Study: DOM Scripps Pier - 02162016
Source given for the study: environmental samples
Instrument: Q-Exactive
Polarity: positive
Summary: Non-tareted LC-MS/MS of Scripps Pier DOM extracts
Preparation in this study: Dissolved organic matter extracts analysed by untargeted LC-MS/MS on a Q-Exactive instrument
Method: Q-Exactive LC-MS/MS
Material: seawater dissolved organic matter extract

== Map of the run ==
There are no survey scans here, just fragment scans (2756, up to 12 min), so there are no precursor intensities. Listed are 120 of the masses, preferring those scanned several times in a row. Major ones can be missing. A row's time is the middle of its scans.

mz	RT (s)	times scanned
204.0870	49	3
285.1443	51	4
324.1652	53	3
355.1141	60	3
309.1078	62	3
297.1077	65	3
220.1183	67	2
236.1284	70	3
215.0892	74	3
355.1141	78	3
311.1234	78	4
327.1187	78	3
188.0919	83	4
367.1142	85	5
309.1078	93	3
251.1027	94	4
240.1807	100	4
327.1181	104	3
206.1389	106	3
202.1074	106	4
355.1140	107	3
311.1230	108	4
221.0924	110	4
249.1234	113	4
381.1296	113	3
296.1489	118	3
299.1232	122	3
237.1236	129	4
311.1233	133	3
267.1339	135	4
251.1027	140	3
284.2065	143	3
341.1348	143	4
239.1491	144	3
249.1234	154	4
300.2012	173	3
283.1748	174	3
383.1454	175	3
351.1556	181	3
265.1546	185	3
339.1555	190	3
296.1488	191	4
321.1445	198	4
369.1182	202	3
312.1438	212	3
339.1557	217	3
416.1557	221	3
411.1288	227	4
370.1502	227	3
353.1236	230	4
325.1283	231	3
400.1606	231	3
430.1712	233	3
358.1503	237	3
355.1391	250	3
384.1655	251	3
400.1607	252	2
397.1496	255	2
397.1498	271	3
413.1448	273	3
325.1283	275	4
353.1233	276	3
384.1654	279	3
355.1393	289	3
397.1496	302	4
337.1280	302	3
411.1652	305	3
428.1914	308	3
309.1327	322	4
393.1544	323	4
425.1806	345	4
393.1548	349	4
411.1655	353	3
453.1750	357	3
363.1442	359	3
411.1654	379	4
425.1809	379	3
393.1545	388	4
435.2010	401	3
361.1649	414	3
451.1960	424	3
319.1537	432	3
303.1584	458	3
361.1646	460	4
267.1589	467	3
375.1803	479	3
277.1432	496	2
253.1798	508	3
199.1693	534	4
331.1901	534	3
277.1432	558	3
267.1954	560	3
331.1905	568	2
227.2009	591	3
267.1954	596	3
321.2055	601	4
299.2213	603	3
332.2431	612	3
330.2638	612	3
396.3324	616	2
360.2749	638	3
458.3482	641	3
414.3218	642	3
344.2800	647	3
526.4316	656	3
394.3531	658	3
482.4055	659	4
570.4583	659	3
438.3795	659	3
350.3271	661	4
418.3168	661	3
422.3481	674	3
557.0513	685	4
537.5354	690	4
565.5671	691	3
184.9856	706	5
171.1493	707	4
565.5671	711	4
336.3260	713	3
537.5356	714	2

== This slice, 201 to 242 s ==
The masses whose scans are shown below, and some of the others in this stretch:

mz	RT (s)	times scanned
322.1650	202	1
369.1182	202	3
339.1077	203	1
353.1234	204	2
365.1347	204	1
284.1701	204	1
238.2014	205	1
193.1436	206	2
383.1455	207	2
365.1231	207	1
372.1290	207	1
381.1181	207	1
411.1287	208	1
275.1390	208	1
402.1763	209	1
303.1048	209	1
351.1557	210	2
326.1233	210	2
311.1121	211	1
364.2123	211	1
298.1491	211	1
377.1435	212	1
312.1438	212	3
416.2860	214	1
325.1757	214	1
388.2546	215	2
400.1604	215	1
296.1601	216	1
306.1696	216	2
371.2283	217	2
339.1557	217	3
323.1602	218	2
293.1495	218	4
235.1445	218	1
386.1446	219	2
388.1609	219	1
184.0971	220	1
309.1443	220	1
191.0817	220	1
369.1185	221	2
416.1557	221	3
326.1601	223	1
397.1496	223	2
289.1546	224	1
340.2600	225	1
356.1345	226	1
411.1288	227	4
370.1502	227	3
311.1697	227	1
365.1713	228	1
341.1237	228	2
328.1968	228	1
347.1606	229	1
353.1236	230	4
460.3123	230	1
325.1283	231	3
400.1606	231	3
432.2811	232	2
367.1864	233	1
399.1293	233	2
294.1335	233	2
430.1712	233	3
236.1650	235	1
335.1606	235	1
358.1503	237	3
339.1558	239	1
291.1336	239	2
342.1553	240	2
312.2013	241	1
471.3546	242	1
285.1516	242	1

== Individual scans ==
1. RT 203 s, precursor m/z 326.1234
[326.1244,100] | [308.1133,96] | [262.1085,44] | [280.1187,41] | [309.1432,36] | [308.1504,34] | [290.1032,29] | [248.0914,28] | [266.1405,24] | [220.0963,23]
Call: Likely formula C15H19NO7 ([M+H]+, ion C15H20NO7+). (p = 0.87).
Peak assignments:
- 220.0963 C12H14NO3+
- 248.0914 C13H14NO4+
- 262.1085 C14H16NO4+
- 280.1187 C14H18NO5+
- 290.1032 C15H16NO5+
- 308.1133 C15H18NO6+
- 326.1244 precursor

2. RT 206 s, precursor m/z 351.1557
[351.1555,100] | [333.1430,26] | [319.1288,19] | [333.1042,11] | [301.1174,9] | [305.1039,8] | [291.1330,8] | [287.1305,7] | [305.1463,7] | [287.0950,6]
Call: Tentative composition C17H23N2O6+.

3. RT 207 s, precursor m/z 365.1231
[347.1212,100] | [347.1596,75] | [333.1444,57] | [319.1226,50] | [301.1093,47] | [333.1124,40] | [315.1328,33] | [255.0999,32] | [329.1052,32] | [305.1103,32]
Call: Formula: undetermined. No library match.

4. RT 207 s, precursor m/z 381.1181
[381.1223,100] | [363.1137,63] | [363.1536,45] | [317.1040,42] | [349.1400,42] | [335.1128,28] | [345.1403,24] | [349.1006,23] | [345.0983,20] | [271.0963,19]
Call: Losses from the precursor: 2 H2O to 345.0983, CH2O2 to 335.1128. Formula: undetermined. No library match.

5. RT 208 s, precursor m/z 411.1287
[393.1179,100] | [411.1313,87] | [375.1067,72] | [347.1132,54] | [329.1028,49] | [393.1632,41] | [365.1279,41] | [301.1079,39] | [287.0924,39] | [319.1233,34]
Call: Likely formula C19H22O10 ([M+H]+, ion C19H23O10+). (p = 0.82).
Peak assignments:
- 287.0924 C16H15O5+
- 301.1079 C17H17O5+
- 329.1028 C18H17O6+
- 347.1132 C18H19O7+
- 375.1067 C19H19O8+
- 393.1179 C19H21O9+
- 411.1313 precursor

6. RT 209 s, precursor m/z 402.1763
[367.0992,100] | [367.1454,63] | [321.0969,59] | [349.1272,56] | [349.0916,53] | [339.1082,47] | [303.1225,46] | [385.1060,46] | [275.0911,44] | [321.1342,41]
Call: Likely formula C18H24O9 ([M+NH4]+, ion C18H28NO9+). (p = 0.94).
Peak assignments:
- 275.0911 C15H15O5+
- 303.1225 C17H19O5+
- 321.0969 C16H17O7+
- 321.1342 C17H21O6+
- 339.1082 C16H19O8+
- 349.1272 C18H21O7+

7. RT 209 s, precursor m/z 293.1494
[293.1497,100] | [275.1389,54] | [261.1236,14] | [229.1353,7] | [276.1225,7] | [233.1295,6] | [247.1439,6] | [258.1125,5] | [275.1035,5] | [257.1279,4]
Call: Composition C15H21N2O4+; not identified further. (p = 1.00).
Peak assignments:
- 233.1295 C13H17N2O2+
- 247.1439 C14H19N2O2+
- 257.1279 C15H17N2O2+
- 258.1125 C15H16NO3+
- 261.1236 C14H17N2O3+
- 275.1389 C15H19N2O3+
- 276.1225 C15H18NO4+
- 293.1497 precursor

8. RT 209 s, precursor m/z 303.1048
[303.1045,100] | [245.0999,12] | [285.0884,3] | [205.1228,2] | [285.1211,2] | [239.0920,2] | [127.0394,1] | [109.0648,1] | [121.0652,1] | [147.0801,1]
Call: Likely formula C11H20O8 ([M+Na]+, ion C11H20NaO8+). A better scan would help confirm this. (p = 0.80).
Peak assignments:
- 109.0648 C7H9O+
- 121.0652 C8H9O+
- 127.0394 C6H7O3+
- 147.0801 C10H11O+
- 245.0999 C9H18NaO6+
- 303.1045 precursor

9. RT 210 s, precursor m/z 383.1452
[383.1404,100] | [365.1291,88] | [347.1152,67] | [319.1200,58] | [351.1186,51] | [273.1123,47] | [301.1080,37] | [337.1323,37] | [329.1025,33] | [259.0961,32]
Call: Losses from the precursor: CH4O to 351.1186. Formula: undetermined. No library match.

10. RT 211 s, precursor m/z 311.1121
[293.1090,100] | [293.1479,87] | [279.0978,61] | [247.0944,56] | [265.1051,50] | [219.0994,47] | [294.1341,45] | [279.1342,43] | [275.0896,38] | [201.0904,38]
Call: Formula: undetermined. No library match.

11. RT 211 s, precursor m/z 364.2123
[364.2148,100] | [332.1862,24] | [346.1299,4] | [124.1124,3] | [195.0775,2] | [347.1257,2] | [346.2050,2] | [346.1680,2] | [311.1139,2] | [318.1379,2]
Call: Losses from the precursor: CH4O to 332.1862. Small ions: 124.1124 C8H14N+. Ranked ion formulas (unconfirmed): C20H30NO5+ 0.43. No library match.

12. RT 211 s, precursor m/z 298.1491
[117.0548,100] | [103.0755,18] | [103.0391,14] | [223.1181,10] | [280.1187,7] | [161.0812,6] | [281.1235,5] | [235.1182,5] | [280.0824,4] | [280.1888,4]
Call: Appears at about the same time as scan 8, and the two masses fit one molecule, C11H20O8, as [M+Na]+ there and [M+NH4]+ here. [M+NH4]+ of C11H20O8; best candidate, uncertain: COC(=O)COCCOCCOCCOCC(=O)O. (p = 0.56). Class: Carboxylic acids and derivatives.
Chance of each structure for C11H20O8 [M+NH4]+:
- 56% COC(=O)COCCOCCOCCOCC(=O)O
- 44% none of these
Peak assignments:
- 103.0391 C4H7O3+
- 103.0755 C5H11O2+
- 117.0548 C5H9O3+
- 161.0812 C7H13O4+
- 223.1181 C9H19O6+
- 235.1182 C10H19O6+
- 281.1235 C11H21O8+

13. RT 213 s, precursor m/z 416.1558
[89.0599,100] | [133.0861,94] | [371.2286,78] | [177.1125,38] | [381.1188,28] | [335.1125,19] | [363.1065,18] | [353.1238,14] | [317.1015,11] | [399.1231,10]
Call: Likely formula C18H22O10 ([M+NH4]+, ion C18H26NO10+). (p = 0.97).
Peak assignments:
- 89.0599 C4H9O2+
- 133.0861 C6H13O3+
- 177.1125 C8H17O4+
- 317.1015 C17H17O6+
- 335.1125 C17H19O7+
- 353.1238 C17H21O8+
- 363.1065 C18H19O8+
- 381.1188 C18H21O9+

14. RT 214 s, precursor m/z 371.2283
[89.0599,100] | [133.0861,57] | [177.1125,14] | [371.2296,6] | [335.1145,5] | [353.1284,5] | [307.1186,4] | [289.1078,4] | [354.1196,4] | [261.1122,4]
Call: [M+H]+ of C16H34O9; best candidate, uncertain: Octaethylene glycol, OCCOCCOCCOCCOCCOCCOCCOCCO. (p = 0.64).
Chance of each structure for C16H34O9 [M+H]+:
- 64% Octaethylene glycol, OCCOCCOCCOCCOCCOCCOCCOCCO
- 36% none of these
Peak assignments:
- 89.0599 C4H9O2+
- 133.0861 C6H13O3+
- 177.1125 C8H17O4+
- 371.2296 precursor

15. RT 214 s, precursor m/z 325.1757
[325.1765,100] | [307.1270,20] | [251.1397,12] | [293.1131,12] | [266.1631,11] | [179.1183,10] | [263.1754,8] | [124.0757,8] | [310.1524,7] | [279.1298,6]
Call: Tentative composition C16H25N2O5+. (p = 0.69).
Peak assignments:
- 124.0757 C7H10NO+
- 179.1183 C10H15N2O+
- 251.1397 C13H19N2O3+
- 263.1754 C15H23N2O2+
- 266.1631 C14H22N2O3+•
- 310.1524 C15H22N2O5+•
- 325.1765 precursor

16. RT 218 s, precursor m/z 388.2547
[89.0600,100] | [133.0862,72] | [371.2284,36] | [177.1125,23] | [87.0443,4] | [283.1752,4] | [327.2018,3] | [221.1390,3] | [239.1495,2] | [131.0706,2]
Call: Appears at about the same time as scan 14, and together they fit one molecule, C16H34O9, as [M+H]+ there and [M+NH4]+ here. C16H34O9, seen as [M+NH4]+; assigned to Octaethylene glycol, OCCOCCOCCOCCOCCOCCOCCOCCO. (p = 0.92). Class: Organooxygen compounds.
Chance of each structure for C16H34O9 [M+NH4]+:
- 92% Octaethylene glycol, OCCOCCOCCOCCOCCOCCOCCOCCO
- 8% none of these
Peak assignments:
- 89.0600 C4H9O2+ from *CCOCCO
- 133.0862 C6H13O3+ from *CCOCCOCCO
- 177.1125 C8H17O4+ from *CCOCCOCCOCCO
- 371.2284 C16H35O9+

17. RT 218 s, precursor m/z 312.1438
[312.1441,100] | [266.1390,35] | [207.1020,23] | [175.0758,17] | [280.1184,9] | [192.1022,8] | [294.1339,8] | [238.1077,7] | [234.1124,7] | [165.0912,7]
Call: Likely formula C15H21NO6 ([M+H]+, ion C15H22NO6+). (p = 0.89).
Chance of each structure for C15H21NO6 [M+H]+:
- 22% Domoic acid, CC(=CC=CC(C)C(=O)O)C1CNC(C(=O)O)C1CC(=O)O
- 78% none of these
Peak assignments:
- 165.0912 C10H13O2+
- 175.0758 C11H11O2+
- 192.1022 C11H14NO2+
- 207.1020 C12H15O3+
- 234.1124 C13H16NO3+
- 238.1077 C12H16NO4+
- 266.1390 C14H20NO4+
- 280.1184 C14H18NO5+
- 294.1339 C15H20NO5+
- 312.1441 precursor

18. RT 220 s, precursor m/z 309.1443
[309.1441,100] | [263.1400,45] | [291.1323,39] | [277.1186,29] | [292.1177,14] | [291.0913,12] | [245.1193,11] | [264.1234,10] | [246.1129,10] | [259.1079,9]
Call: Composition C15H21N2O5+; not identified further. (p = 0.99).
Peak assignments:
- 246.1129 C14H16NO3+
- 259.1079 C14H15N2O3+
- 263.1400 C14H19N2O3+
- 264.1234 C14H18NO4+
- 277.1186 C14H17N2O4+
- 292.1177 C15H18NO5+
- 309.1441 precursor

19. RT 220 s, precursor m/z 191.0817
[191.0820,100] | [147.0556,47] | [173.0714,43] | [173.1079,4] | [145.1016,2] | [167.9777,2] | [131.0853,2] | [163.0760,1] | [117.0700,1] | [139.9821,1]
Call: Likely formula C10H10N2O2 ([M+H]+, ion C10H11N2O2+). (p = 0.89).
Chance of each structure for C10H10N2O2 [M+H]+:
- 10% 3-(2-Hydroxyethyl)quinazolin-4(3H)-one, O=c1c2ccccc2ncn1CCO
- 5% 2-[(1S)-1-hydroxyethyl]-1H-quinazolin-4-one, CC(O)c1nc(O)c2ccccc2n1
- 85% none of these
Peak assignments:
- 147.0556 C8H7N2O+
- 173.0714 C10H9N2O+
- 191.0820 precursor

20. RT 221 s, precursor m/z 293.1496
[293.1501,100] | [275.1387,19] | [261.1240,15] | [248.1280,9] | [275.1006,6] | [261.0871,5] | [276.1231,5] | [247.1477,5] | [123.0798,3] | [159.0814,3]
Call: Composition C15H21N2O4+; not identified further. (p = 0.99).
Peak assignments:
- 123.0798 C8H11O+
- 159.0814 C11H11O+
- 248.1280 C14H18NO3+
- 261.1240 C14H17N2O3+
- 275.1387 C15H19N2O3+
- 276.1231 C15H18NO4+
- 293.1501 precursor

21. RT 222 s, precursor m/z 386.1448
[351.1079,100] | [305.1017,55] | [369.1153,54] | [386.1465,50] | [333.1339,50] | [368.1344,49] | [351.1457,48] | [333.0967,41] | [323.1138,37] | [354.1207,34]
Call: Composition C17H24NO9+; not identified further. (p = 1.00).
Peak assignments:
- 305.1017 C16H17O6+
- 323.1138 C16H19O7+
- 333.0967 C17H17O7+
- 351.1079 C17H19O8+
- 368.1344 C17H22NO8+
- 386.1465 precursor

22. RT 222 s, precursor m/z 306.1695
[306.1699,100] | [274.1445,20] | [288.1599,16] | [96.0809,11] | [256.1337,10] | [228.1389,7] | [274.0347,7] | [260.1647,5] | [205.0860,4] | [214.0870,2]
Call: Likely formula C17H23NO4 ([M+H]+, ion C17H24NO4+). (p = 0.89).
Peak assignments:
- 96.0809 C6H10N+
- 205.0860 C12H13O3+
- 228.1389 C15H18NO+
- 256.1337 C16H18NO2+
- 260.1647 C16H22NO2+
- 274.1445 C16H20NO3+
- 288.1599 C17H22NO3+
- 306.1699 precursor

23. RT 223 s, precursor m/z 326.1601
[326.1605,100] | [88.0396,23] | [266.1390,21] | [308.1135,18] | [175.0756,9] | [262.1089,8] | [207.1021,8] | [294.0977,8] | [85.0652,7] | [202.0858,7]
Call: Composition C16H24NO6+; not identified further. (p = 0.99).
Peak assignments:
- 85.0652 C5H9O+
- 88.0396 C3H6NO2+
- 175.0756 C11H11O2+
- 207.1021 C12H15O3+
- 262.1089 C14H16NO4+
- 266.1390 C14H20NO4+
- 326.1605 precursor

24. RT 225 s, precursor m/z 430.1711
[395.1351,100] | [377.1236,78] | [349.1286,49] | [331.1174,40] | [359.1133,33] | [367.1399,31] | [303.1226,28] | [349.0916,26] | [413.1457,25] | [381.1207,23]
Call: Composition C19H28NO10+; not identified further. (p = 1.00).
Peak assignments:
- 303.1226 C17H19O5+
- 331.1174 C18H19O6+
- 349.0916 C17H17O8+
- 349.1286 C18H21O7+
- 359.1133 C19H19O7+
- 367.1399 C18H23O8+
- 377.1236 C19H21O8+
- 395.1351 C19H23O9+
- 413.1457 C19H25O10+

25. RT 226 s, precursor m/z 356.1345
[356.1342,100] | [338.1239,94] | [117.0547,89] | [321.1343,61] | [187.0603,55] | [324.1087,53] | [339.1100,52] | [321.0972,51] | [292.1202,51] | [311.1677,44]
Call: Composition C16H22NO8+; not identified further. (p = 0.98).
Peak assignments:
- 117.0547 C5H9O3+
- 187.0603 C8H11O5+
- 321.0972 C16H17O7+
- 324.1087 C15H18NO7+
- 338.1239 C16H20NO7+
- 356.1342 precursor

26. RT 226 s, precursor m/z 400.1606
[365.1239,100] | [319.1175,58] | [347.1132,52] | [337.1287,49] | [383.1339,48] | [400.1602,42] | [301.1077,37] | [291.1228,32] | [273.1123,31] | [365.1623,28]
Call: Likely formula C18H22O9 ([M+NH4]+, ion C18H26NO9+). (p = 0.94).
Peak assignments:
- 273.1123 C16H17O4+
- 291.1228 C16H19O5+
- 301.1077 C17H17O5+
- 319.1175 C17H19O6+
- 337.1287 C17H21O7+
- 347.1132 C18H19O7+
- 365.1239 C18H21O8+
- 383.1339 C18H23O9+
- 400.1602 precursor

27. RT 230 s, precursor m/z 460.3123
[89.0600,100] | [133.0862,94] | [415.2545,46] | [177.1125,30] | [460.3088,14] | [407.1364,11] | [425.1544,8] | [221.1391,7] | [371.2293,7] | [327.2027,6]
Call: Likely formula C20H42O10 ([M+NH4]+, ion C20H46NO10+). (p = 0.95). Class: Organooxygen compounds.
Peak assignments:
- 89.0600 C4H9O2+
- 133.0862 C6H13O3+
- 177.1125 C8H17O4+
- 221.1391 C10H21O5+
- 327.2027 C14H31O8+
- 371.2293 C16H35O9+
- 415.2545 C18H39O10+
- 460.3088 precursor

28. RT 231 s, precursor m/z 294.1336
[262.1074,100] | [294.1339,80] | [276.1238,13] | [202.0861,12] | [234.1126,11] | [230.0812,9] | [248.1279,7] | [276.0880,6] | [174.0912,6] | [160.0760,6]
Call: Likely formula C15H19NO5 ([M+H]+, ion C15H20NO5+). (p = 0.90).
Peak assignments:
- 160.0760 C10H10NO+
- 174.0912 C11H12NO+
- 202.0861 C12H12NO2+
- 230.0812 C13H12NO3+
- 234.1126 C13H16NO3+
- 248.1279 C14H18NO3+
- 262.1074 C14H16NO4+
- 276.1238 C15H18NO4+
- 294.1339 precursor

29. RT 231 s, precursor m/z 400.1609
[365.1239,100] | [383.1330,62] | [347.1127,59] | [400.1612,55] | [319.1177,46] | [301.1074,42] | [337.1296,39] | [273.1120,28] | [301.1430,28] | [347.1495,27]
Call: Composition C18H26NO9+; not identified further. (p = 1.00).
Peak assignments:
- 273.1120 C16H17O4+
- 301.1074 C17H17O5+
- 319.1177 C17H19O6+
- 337.1296 C17H21O7+
- 347.1127 C18H19O7+
- 365.1239 C18H21O8+
- 383.1330 C18H23O9+
- 400.1612 precursor

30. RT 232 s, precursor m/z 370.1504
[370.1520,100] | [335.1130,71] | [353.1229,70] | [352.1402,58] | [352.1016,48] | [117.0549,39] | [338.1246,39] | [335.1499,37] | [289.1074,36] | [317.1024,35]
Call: Composition C17H24NO8+; not identified further. (p = 1.00).
Peak assignments:
- 117.0549 C5H9O3+
- 289.1074 C16H17O5+
- 317.1024 C17H17O6+
- 335.1130 C17H19O7+
- 338.1246 C16H20NO7+
- 352.1402 C17H22NO7+
- 353.1229 C17H21O8+
- 370.1520 precursor

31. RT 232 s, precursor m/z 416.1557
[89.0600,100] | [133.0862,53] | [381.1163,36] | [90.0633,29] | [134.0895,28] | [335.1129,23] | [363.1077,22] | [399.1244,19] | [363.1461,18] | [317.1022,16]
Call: Likely formula C18H22O10 ([M+NH4]+, ion C18H26NO10+). (p = 0.94).
Peak assignments:
- 89.0600 C4H9O2+
- 133.0862 C6H13O3+
- 317.1022 C17H17O6+
- 335.1129 C17H19O7+
- 363.1077 C18H19O8+

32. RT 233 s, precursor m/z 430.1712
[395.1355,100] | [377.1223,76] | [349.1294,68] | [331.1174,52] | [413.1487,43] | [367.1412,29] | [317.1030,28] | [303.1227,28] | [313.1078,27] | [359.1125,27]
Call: Likely formula C19H24O10 ([M+NH4]+, ion C19H28NO10+). (p = 0.94).
Peak assignments:
- 303.1227 C17H19O5+
- 313.1078 C18H17O5+
- 317.1030 C17H17O6+
- 331.1174 C18H19O6+
- 349.1294 C18H21O7+
- 359.1125 C19H19O7+
- 377.1223 C19H21O8+
- 395.1355 C19H23O9+

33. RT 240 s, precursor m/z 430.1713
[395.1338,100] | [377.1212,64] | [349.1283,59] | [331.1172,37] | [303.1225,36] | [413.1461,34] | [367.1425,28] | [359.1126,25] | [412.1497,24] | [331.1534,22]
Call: Likely formula C19H24O10 ([M+NH4]+, ion C19H28NO10+). (p = 0.92).
Peak assignments:
- 303.1225 C17H19O5+
- 331.1172 C18H19O6+
- 349.1283 C18H21O7+
- 359.1126 C19H19O7+
- 395.1338 C19H23O9+
- 413.1461 C19H25O10+

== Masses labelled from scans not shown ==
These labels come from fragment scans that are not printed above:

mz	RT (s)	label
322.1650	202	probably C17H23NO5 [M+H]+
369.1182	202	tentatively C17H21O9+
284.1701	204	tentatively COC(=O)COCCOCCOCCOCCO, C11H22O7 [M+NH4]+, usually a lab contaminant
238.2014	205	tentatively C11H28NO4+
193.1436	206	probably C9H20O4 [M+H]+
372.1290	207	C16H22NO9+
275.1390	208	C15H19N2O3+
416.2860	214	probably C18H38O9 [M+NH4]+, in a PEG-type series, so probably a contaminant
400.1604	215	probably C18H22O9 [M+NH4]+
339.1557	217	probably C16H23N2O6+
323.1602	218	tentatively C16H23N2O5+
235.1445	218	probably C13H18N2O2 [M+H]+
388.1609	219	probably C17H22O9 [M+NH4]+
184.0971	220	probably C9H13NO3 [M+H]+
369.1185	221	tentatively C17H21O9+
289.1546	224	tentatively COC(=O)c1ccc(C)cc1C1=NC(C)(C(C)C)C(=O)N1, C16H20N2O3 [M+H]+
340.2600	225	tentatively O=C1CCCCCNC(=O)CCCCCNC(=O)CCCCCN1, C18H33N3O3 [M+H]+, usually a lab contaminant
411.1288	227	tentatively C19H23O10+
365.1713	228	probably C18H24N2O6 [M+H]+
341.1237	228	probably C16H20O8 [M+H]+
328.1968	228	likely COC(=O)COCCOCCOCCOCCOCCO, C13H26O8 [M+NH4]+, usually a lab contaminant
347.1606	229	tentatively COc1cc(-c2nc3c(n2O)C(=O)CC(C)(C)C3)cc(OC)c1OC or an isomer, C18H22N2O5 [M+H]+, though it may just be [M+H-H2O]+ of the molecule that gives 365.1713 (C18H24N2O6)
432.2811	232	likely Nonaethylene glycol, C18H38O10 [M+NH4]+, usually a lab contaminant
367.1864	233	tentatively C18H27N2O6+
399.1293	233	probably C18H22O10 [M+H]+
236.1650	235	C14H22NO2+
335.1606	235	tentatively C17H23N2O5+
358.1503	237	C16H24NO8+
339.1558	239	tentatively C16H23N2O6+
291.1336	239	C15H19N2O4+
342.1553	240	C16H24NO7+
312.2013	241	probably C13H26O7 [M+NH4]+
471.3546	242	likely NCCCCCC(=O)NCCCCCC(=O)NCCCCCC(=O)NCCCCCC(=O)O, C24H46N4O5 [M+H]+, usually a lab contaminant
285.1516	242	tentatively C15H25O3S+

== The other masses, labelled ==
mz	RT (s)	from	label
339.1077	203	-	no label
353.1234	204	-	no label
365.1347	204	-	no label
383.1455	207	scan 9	no label
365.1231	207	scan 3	no label
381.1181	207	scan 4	no label
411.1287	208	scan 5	probably C19H22O10 [M+H]+
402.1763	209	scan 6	probably C18H24O9 [M+NH4]+
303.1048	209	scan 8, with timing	probably [M+Na]+ of the molecule that gives 298.1491 (tentatively COC(=O)COCCOCCOCCOCC(=O)O), usually a lab contaminant
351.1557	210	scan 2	tentatively C17H23N2O6+
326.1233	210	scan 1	probably C15H19NO7 [M+H]+
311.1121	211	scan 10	no label
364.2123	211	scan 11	no label
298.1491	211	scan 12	tentatively COC(=O)COCCOCCOCCOCC(=O)O, C11H20O8 [M+NH4]+, usually a lab contaminant
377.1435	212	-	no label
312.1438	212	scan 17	probably C15H21NO6 [M+H]+
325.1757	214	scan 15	tentatively C16H25N2O5+
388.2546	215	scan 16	Octaethylene glycol, C16H34O9 [M+NH4]+, usually a lab contaminant
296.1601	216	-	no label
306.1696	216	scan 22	probably C17H23NO4 [M+H]+
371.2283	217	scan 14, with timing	probably [M+H]+ of the molecule that gives 388.2546 (Octaethylene glycol), usually a lab contaminant
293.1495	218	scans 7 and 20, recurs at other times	C15H21N2O4+ (perhaps background, or a peak's tail)
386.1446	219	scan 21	C17H24NO9+
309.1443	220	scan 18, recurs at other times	C15H21N2O5+ (perhaps background, or a peak's tail)
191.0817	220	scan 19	probably C10H10N2O2 [M+H]+
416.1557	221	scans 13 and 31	probably C18H22O10 [M+NH4]+
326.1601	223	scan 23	C16H24NO6+
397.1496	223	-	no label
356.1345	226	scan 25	C16H22NO8+
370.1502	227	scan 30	C17H24NO8+
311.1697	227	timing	probably [M+H]+ of the molecule that gives 328.1968 (likely COC(=O)COCCOCCOCCOCCOCCO), usually a lab contaminant
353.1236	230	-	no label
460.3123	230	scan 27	probably C20H42O10 [M+NH4]+, in a PEG-type series, so probably a contaminant
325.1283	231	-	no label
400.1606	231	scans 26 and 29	probably C18H22O9 [M+NH4]+
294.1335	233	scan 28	probably C15H19NO5 [M+H]+
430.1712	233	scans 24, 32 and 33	probably C19H24O10 [M+NH4]+

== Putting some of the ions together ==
- At 211 s, 2 masses probably come from one molecule, tentatively COC(=O)COCCOCCOCCOCC(=O)O (C11H20O8), usually a lab contaminant: 298.1491 [M+NH4]+ and 303.1048 [M+Na]+.
- At 215 s, 2 masses probably come from one molecule, Octaethylene glycol (C16H34O9), usually a lab contaminant: 388.2546 [M+NH4]+ and 371.2283 [M+H]+.
- At 228 s, 2 masses probably come from one molecule, likely COC(=O)COCCOCCOCCOCCOCCO (C13H26O8), usually a lab contaminant: 328.1968 [M+NH4]+ and 311.1697 [M+H]+.